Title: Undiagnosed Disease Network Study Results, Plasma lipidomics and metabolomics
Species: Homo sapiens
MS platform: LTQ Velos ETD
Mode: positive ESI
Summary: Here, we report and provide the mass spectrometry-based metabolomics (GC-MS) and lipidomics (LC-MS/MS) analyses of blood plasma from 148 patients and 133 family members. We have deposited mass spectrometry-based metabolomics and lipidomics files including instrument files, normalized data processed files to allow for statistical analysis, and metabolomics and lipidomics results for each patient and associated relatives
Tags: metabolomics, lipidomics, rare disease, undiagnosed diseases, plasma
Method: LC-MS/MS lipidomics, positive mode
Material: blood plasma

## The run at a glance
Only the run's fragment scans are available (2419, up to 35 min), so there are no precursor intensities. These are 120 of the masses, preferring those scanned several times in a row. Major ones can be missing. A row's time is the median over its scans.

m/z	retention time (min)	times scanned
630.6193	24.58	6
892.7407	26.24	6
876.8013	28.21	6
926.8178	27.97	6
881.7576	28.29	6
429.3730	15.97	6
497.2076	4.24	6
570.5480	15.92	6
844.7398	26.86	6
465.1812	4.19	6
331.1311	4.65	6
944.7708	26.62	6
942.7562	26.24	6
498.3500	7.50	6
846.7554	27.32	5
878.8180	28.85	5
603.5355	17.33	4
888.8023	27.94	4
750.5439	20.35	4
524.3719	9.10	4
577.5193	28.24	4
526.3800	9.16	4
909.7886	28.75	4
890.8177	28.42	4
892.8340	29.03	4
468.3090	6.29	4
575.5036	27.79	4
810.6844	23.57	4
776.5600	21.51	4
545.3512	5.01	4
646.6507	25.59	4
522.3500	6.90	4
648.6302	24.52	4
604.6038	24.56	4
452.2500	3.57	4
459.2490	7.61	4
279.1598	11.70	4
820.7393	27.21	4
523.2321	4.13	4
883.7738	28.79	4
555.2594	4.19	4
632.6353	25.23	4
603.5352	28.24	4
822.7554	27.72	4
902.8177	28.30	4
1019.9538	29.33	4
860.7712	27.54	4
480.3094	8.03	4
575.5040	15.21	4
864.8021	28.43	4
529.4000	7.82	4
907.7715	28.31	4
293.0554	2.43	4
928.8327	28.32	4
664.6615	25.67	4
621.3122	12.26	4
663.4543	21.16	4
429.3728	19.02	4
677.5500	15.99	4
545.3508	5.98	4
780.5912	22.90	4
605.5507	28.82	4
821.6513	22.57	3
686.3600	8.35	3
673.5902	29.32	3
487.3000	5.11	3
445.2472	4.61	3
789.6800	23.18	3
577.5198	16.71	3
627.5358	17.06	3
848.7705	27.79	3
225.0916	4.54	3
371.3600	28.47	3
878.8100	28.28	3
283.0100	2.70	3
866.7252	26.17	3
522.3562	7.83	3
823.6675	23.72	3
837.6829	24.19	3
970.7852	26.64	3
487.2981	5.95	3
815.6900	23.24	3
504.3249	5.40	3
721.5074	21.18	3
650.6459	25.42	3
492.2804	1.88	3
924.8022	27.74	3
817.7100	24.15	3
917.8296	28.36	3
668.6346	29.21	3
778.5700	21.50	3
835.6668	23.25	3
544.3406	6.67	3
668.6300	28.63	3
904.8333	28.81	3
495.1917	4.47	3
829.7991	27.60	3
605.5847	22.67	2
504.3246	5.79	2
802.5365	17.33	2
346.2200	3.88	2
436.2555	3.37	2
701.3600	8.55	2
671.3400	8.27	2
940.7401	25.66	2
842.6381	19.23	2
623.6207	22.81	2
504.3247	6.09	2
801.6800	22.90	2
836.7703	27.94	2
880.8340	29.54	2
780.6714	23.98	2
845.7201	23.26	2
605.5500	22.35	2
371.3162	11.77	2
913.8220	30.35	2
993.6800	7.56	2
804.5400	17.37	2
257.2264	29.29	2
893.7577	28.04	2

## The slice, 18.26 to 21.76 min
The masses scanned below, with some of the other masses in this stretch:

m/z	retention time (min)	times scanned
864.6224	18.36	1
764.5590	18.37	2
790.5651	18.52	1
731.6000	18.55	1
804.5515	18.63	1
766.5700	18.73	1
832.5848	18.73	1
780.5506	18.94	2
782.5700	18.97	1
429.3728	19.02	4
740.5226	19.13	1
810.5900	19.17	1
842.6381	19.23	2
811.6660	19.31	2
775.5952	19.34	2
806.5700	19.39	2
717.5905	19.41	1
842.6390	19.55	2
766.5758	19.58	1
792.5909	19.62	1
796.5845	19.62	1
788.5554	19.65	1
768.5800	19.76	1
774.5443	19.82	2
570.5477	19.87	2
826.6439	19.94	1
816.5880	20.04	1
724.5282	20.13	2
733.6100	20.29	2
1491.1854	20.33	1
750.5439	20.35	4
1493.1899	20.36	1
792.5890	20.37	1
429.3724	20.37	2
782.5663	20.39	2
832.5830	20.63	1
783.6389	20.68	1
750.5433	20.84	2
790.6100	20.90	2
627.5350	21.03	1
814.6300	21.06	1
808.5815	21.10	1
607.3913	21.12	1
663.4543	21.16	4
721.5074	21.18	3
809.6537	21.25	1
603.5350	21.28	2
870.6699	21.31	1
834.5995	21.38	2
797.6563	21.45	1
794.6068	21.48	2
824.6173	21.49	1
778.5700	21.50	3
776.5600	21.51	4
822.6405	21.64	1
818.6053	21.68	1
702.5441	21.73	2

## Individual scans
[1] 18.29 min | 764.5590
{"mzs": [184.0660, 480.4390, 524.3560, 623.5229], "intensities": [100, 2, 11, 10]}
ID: Likely formula C44H78NO7P ([M+H]+, ion C44H79NO7P+).

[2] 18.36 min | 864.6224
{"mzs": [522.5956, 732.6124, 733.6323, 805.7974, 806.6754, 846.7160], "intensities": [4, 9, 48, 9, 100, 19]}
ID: Tentative composition C46H88NO13+. The selected precursor is its M+2 isotope peak.

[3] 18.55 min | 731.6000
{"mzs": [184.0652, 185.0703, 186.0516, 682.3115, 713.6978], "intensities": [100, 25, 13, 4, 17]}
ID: Tentatively the lipid SM 36:2;O2 (C41H81N2O6P, [M+H]+). The selected precursor is its M+2 isotope peak.

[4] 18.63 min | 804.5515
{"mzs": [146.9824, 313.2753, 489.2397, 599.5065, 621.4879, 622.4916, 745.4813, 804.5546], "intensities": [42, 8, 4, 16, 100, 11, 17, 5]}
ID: Likely formula C44H80NO8P ([M+Na]+, ion C44H80NNaO8P+). Class: Glycerophospholipids.
Peak formulas, by exact mass:
m/z 146.9824 C2H5NaO4P+
m/z 313.2753 C19H37O3+
m/z 489.2397 C25H39NaO6P+
m/z 599.5065 C39H67O4+
m/z 745.4813 C41H71NaO8P+ loss of C3H9N
m/z 804.5546 C44H80NNaO8P+ precursor

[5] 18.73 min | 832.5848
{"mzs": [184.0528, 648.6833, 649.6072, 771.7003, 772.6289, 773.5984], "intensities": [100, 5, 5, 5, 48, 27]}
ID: Tentative composition C48H83NO8P+. A better scan would help confirm this.

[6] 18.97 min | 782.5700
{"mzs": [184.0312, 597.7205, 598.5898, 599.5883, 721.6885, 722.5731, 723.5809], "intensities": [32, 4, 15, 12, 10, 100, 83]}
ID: Tentative composition C44H81NO8P+. A better scan would help confirm this.

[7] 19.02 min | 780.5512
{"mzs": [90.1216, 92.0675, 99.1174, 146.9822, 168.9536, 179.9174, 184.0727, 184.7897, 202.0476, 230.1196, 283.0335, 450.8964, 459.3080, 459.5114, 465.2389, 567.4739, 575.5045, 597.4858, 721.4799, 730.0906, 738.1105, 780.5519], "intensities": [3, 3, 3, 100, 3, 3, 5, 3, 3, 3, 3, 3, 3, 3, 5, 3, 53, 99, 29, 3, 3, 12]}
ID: Likely formula C42H80NO8P ([M+Na]+, ion C42H80NNaO8P+).
Peak formulas, by exact mass:
m/z 146.9822 C2H5NaO4P+
m/z 465.2389 C23H39NaO6P+
m/z 721.4799 C39H71NaO8P+ loss of C3H9N
m/z 780.5519 C42H80NNaO8P+ precursor

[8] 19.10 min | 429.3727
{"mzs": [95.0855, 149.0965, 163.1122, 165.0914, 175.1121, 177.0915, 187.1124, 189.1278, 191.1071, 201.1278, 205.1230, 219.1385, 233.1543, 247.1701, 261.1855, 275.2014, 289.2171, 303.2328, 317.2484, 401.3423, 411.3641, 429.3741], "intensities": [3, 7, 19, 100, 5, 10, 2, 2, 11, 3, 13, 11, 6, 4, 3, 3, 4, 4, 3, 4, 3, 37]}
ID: Composition C29H49O2+; not identified further. Class: Prenol lipids.
Peak formulas, by exact mass:
m/z 149.0965 C10H13O+
m/z 163.1122 C11H15O+
m/z 165.0914 C10H13O2+
m/z 175.1121 C12H15O+
m/z 177.0915 C11H13O2+
m/z 191.1071 C12H15O2+
m/z 205.1230 C13H17O2+
m/z 219.1385 C14H19O2+
m/z 233.1543 C15H21O2+ loss of C14H28
m/z 289.2171 C19H29O2+ loss of C10H20
m/z 401.3423 C27H45O2+ loss of C2H4
m/z 429.3741 C29H49O2+ precursor

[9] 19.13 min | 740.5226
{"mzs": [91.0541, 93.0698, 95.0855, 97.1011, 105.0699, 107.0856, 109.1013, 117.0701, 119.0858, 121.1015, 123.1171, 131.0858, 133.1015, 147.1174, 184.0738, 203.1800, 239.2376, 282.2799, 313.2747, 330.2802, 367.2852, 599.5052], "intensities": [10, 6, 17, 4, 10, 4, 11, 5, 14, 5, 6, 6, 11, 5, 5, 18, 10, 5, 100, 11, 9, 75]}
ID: Composition C41H75NO8P+; not identified further.
Peak formulas, by exact mass:
m/z 91.0541 C7H7+
m/z 93.0698 C7H9+
m/z 95.0855 C7H11+
m/z 97.1011 C7H13+
m/z 105.0699 C8H9+
m/z 107.0856 C8H11+
m/z 109.1013 C8H13+
m/z 117.0701 C9H9+
m/z 119.0858 C9H11+
m/z 121.1015 C9H13+
m/z 123.1171 C9H15+
m/z 131.0858 C10H11+
m/z 133.1015 C10H13+
m/z 147.1174 C11H15+
m/z 184.0738 C5H15NO4P+
m/z 203.1800 C15H23+
m/z 239.2376 C16H31O+
m/z 282.2799 C18H36NO+
m/z 313.2747 C19H37O3+
m/z 330.2802 C22H36NO+
m/z 367.2852 C22H39O4+
m/z 599.5052 C39H67O4+ loss of C2H8NO4P

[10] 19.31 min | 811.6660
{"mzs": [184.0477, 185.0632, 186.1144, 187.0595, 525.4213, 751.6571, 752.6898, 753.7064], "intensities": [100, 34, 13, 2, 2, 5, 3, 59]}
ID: Tentative composition C47H92N2O6P+. A better scan would help confirm this.

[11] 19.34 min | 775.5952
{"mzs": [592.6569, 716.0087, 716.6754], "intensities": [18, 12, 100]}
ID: Tentative composition C42H84N2O8P+. Some main peaks are unassigned, so the spectrum may be mixed.

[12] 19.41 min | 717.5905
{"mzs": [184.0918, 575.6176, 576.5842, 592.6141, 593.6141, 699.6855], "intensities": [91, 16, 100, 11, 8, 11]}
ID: Tentative composition C40H82N2O6P+. A better scan would help confirm this.

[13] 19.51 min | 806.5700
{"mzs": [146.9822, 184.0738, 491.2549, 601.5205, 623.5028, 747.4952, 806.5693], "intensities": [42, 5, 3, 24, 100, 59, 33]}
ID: Probably PC 36:3, C44H82NO8P, as [M+Na]+.
Peak formulas, by exact mass:
m/z 146.9822 C2H5NaO4P+
m/z 747.4952 C41H73NaO8P+ loss of C3H9N
m/z 806.5693 C44H82NNaO8P+ precursor

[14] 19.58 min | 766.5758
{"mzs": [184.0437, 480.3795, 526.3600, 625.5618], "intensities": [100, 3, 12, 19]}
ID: Tentative composition C44H81NO7P+. Class: Glycerophospholipids. A better scan would help confirm this.

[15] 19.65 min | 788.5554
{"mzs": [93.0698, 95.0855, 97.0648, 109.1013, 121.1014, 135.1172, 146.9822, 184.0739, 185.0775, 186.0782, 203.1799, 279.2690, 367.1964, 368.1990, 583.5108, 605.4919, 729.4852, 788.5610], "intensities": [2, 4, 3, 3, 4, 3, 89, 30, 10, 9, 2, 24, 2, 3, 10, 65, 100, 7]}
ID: Lipid PC O-36:5 (C44H80NO7P, [M+Na]+); chains and positions are not fixed.
Peak formulas, by exact mass:
m/z 146.9822 C2H5NaO4P+
m/z 279.2690 C19H35O+
m/z 583.5108 C39H67O3+
m/z 729.4852 C41H71NaO7P+ loss of C3H9N
m/z 788.5610 C44H80NNaO7P+ precursor

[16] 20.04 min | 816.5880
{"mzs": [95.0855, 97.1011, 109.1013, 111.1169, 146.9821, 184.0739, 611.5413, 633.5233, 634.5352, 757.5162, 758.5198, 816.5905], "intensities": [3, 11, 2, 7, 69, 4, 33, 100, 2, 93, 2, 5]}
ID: Likely formula C46H84NO7P ([M+Na]+, ion C46H84NNaO7P+). Class: Glycerophospholipids.
Peak formulas, by exact mass:
m/z 97.1011 C7H13+
m/z 111.1169 C8H15+
m/z 146.9821 C2H5NaO4P+
m/z 757.5162 C43H75NaO7P+ loss of C3H9N
m/z 816.5905 C46H84NNaO7P+ precursor

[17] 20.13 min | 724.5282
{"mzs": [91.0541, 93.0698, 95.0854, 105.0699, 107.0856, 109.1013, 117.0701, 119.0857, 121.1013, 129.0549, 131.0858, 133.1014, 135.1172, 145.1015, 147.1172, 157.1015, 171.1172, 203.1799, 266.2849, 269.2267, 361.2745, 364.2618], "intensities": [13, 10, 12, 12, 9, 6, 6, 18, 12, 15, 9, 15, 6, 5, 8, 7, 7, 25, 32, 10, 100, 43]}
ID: Composition C41H75NO7P+; not identified further. Class: Glycerophospholipids.
Peak formulas, by exact mass:
m/z 91.0541 C7H7+
m/z 93.0698 C7H9+
m/z 95.0854 C7H11+
m/z 105.0699 C8H9+
m/z 107.0856 C8H11+
m/z 109.1013 C8H13+
m/z 117.0701 C9H9+
m/z 119.0857 C9H11+
m/z 121.1013 C9H13+
m/z 129.0549 C6H9O3+
m/z 131.0858 C10H11+
m/z 133.1014 C10H13+
m/z 135.1172 C10H15+
m/z 145.1015 C11H13+
m/z 147.1172 C11H15+
m/z 157.1015 C12H13+
m/z 171.1172 C13H15+
m/z 203.1799 C15H23+
m/z 266.2849 C18H36N+
m/z 269.2267 C20H29+
m/z 361.2745 C23H37O3+
m/z 364.2618 C18H39NO4P+

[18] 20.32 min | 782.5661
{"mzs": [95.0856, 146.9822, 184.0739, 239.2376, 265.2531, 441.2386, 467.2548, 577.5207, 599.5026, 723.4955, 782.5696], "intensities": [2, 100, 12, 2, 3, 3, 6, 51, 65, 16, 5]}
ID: Lipid PC 34:1 (C42H82NO8P, [M+Na]+); chains and positions are not fixed.
Peak formulas, by exact mass:
m/z 146.9822 C2H5NaO4P+
m/z 467.2548 C23H41NaO6P+
m/z 577.5207 C37H69O4+
m/z 723.4955 C39H73NaO8P+ loss of C3H9N
m/z 782.5696 C42H82NNaO8P+ precursor

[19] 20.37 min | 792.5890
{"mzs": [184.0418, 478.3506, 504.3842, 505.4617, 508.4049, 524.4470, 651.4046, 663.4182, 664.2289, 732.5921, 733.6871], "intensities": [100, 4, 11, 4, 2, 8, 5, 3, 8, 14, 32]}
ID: Tentative composition C46H83NO7P+. A better scan would help confirm this.

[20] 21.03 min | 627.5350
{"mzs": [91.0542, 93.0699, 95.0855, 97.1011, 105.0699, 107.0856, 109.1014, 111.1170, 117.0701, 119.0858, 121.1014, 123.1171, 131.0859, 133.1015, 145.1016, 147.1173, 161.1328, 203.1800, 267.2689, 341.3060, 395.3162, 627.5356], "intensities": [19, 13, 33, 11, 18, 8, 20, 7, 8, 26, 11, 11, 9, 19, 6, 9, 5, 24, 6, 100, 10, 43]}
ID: Likely formula C41H72O5 ([M+H-H2O]+, ion C41H71O4+).
Peak formulas, by exact mass:
m/z 91.0542 C7H7+
m/z 93.0699 C7H9+
m/z 95.0855 C7H11+
m/z 97.1011 C7H13+
m/z 105.0699 C8H9+
m/z 107.0856 C8H11+
m/z 109.1014 C8H13+
m/z 111.1170 C8H15+
m/z 117.0701 C9H9+
m/z 119.0858 C9H11+
m/z 121.1014 C9H13+
m/z 123.1171 C9H15+
m/z 131.0859 C10H11+
m/z 133.1015 C10H13+
m/z 145.1016 C11H13+
m/z 147.1173 C11H15+
m/z 161.1328 C12H17+
m/z 203.1800 C15H23+
m/z 267.2689 C18H35O+
m/z 341.3060 C21H41O3+
m/z 395.3162 C24H43O4+
m/z 627.5356 C41H71O4+ precursor

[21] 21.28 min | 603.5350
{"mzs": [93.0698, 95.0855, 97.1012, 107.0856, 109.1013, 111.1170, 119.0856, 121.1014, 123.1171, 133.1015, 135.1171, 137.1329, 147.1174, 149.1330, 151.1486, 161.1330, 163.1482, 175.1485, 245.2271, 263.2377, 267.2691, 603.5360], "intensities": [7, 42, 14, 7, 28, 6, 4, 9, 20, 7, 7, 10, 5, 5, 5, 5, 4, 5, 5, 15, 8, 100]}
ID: Likely formula C39H72O5 ([M+H-H2O]+, ion C39H71O4+). Class: Glycerolipids.
Peak formulas, by exact mass:
m/z 93.0698 C7H9+
m/z 95.0855 C7H11+
m/z 97.1012 C7H13+
m/z 107.0856 C8H11+
m/z 109.1013 C8H13+
m/z 111.1170 C8H15+
m/z 119.0856 C9H11+
m/z 121.1014 C9H13+
m/z 123.1171 C9H15+
m/z 133.1015 C10H13+
m/z 135.1171 C10H15+
m/z 137.1329 C10H17+
m/z 147.1174 C11H15+
m/z 149.1330 C11H17+
m/z 151.1486 C11H19+
m/z 161.1330 C12H17+
m/z 163.1482 C12H19+
m/z 175.1485 C13H19+
m/z 245.2271 C18H29+
m/z 263.2377 C18H31O+
m/z 267.2691 C18H35O+
m/z 603.5360 C39H71O4+ precursor

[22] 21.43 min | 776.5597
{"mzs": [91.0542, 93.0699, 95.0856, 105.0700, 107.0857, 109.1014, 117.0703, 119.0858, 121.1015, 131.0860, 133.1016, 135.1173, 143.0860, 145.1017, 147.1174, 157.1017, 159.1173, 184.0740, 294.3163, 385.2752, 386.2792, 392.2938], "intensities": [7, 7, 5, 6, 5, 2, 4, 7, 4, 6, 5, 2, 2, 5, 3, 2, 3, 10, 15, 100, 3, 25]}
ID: Composition C45H79NO7P+; not identified further. Class: Glycerophospholipids.
Peak formulas, by exact mass:
m/z 91.0542 C7H7+
m/z 93.0699 C7H9+
m/z 95.0856 C7H11+
m/z 105.0700 C8H9+
m/z 107.0857 C8H11+
m/z 117.0703 C9H9+
m/z 119.0858 C9H11+
m/z 121.1015 C9H13+
m/z 131.0860 C10H11+
m/z 133.1016 C10H13+
m/z 145.1017 C11H13+
m/z 184.0740 C5H15NO4P+
m/z 294.3163 C20H40N+
m/z 385.2752 C25H37O3+
m/z 392.2938 C20H43NO4P+

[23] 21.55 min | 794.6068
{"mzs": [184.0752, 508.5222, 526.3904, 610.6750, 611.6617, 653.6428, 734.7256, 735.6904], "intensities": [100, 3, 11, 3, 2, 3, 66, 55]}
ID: ether phosphatidylcholine; PC O-38:5; C46H84NO7P; [M+H]+.
Peak formulas, by exact mass:
m/z 184.0752 C12H10NO+

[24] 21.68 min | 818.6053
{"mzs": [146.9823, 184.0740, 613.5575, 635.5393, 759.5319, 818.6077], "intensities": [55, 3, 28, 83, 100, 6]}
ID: Likely formula C46H86NO7P ([M+Na]+, ion C46H86NNaO7P+). Class: Glycerophospholipids.
Peak formulas, by exact mass:
m/z 146.9823 C2H5NaO4P+
m/z 613.5575 C41H73O3+
m/z 759.5319 C43H77NaO7P+ loss of C3H9N
m/z 818.6077 C46H86NNaO7P+ precursor

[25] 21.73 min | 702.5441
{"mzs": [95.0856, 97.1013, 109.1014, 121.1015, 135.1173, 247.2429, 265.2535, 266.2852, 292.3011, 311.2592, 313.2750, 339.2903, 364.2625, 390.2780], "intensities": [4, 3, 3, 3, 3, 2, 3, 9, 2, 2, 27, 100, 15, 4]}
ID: Likely formula C39H76NO7P ([M+H]+, ion C39H77NO7P+). Class: Glycerophospholipids.
Peak formulas, by exact mass:
m/z 266.2852 C18H36N+
m/z 313.2750 C19H37O3+
m/z 339.2903 C21H39O3+
m/z 364.2625 C18H39NO4P+
m/z 390.2780 C20H41NO4P+

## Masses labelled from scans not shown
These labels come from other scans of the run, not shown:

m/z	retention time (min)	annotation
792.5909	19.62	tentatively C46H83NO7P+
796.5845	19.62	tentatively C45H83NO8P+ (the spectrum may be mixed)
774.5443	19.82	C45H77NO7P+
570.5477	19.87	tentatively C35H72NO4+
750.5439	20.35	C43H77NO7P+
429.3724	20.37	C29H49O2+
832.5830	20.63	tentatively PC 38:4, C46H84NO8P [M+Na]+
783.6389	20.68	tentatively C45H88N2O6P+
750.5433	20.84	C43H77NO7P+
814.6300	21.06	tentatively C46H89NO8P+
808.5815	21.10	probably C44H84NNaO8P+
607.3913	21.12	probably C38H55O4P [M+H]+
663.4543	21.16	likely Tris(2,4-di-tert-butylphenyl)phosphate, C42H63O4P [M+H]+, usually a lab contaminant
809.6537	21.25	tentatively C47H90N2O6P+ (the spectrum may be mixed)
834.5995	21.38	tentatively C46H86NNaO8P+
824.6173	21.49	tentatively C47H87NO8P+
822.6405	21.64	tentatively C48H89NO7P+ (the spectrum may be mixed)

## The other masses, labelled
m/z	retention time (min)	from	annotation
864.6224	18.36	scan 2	perhaps an isotope peak of C46H88NO13+
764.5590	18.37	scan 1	probably C44H78NO7P [M+H]+
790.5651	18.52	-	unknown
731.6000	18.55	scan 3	perhaps an isotope peak of C41H82N2O6P+
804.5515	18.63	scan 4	probably C44H80NO8P [M+Na]+
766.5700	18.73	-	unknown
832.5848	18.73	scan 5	tentatively C48H83NO8P+
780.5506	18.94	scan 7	probably C42H80NO8P [M+Na]+
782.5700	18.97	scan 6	tentatively C44H81NO8P+
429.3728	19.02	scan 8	C29H49O2+
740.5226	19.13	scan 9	C41H75NO8P+
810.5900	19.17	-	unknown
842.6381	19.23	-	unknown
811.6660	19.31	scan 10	tentatively C47H92N2O6P+
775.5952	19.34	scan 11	tentatively C42H84N2O8P+ (the spectrum may be mixed)
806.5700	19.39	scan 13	likely PC 36:3, C44H82NO8P [M+Na]+
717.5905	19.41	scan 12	tentatively C40H82N2O6P+
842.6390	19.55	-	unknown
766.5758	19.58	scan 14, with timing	probably [M+H]+ of the molecule that gives 788.5554 (PC O-36:5)
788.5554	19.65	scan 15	PC O-36:5, C44H80NO7P [M+Na]+
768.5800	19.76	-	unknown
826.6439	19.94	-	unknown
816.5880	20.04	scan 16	probably C46H84NO7P [M+Na]+
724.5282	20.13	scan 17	C41H75NO7P+
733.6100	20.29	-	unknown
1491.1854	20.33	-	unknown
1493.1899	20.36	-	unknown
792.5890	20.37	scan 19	tentatively C46H83NO7P+
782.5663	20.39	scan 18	PC 34:1, C42H82NO8P [M+Na]+
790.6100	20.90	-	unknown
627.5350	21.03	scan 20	probably C41H72O5 [M+H-H2O]+
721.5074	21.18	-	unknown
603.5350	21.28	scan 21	probably C39H72O5 [M+H-H2O]+
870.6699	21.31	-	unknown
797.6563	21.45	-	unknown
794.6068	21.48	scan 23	PC O-38:5, C46H84NO7P [M+H]+
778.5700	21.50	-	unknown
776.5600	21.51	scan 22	C45H79NO7P+
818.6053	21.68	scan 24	probably C46H86NO7P [M+Na]+
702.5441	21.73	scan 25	probably C39H76NO7P [M+H]+

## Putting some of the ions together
- At 19.65 min, 2 masses probably come from one molecule, PC O-36:5 (C44H80NO7P): 788.5554 [M+Na]+ and 766.5758 [M+H]+.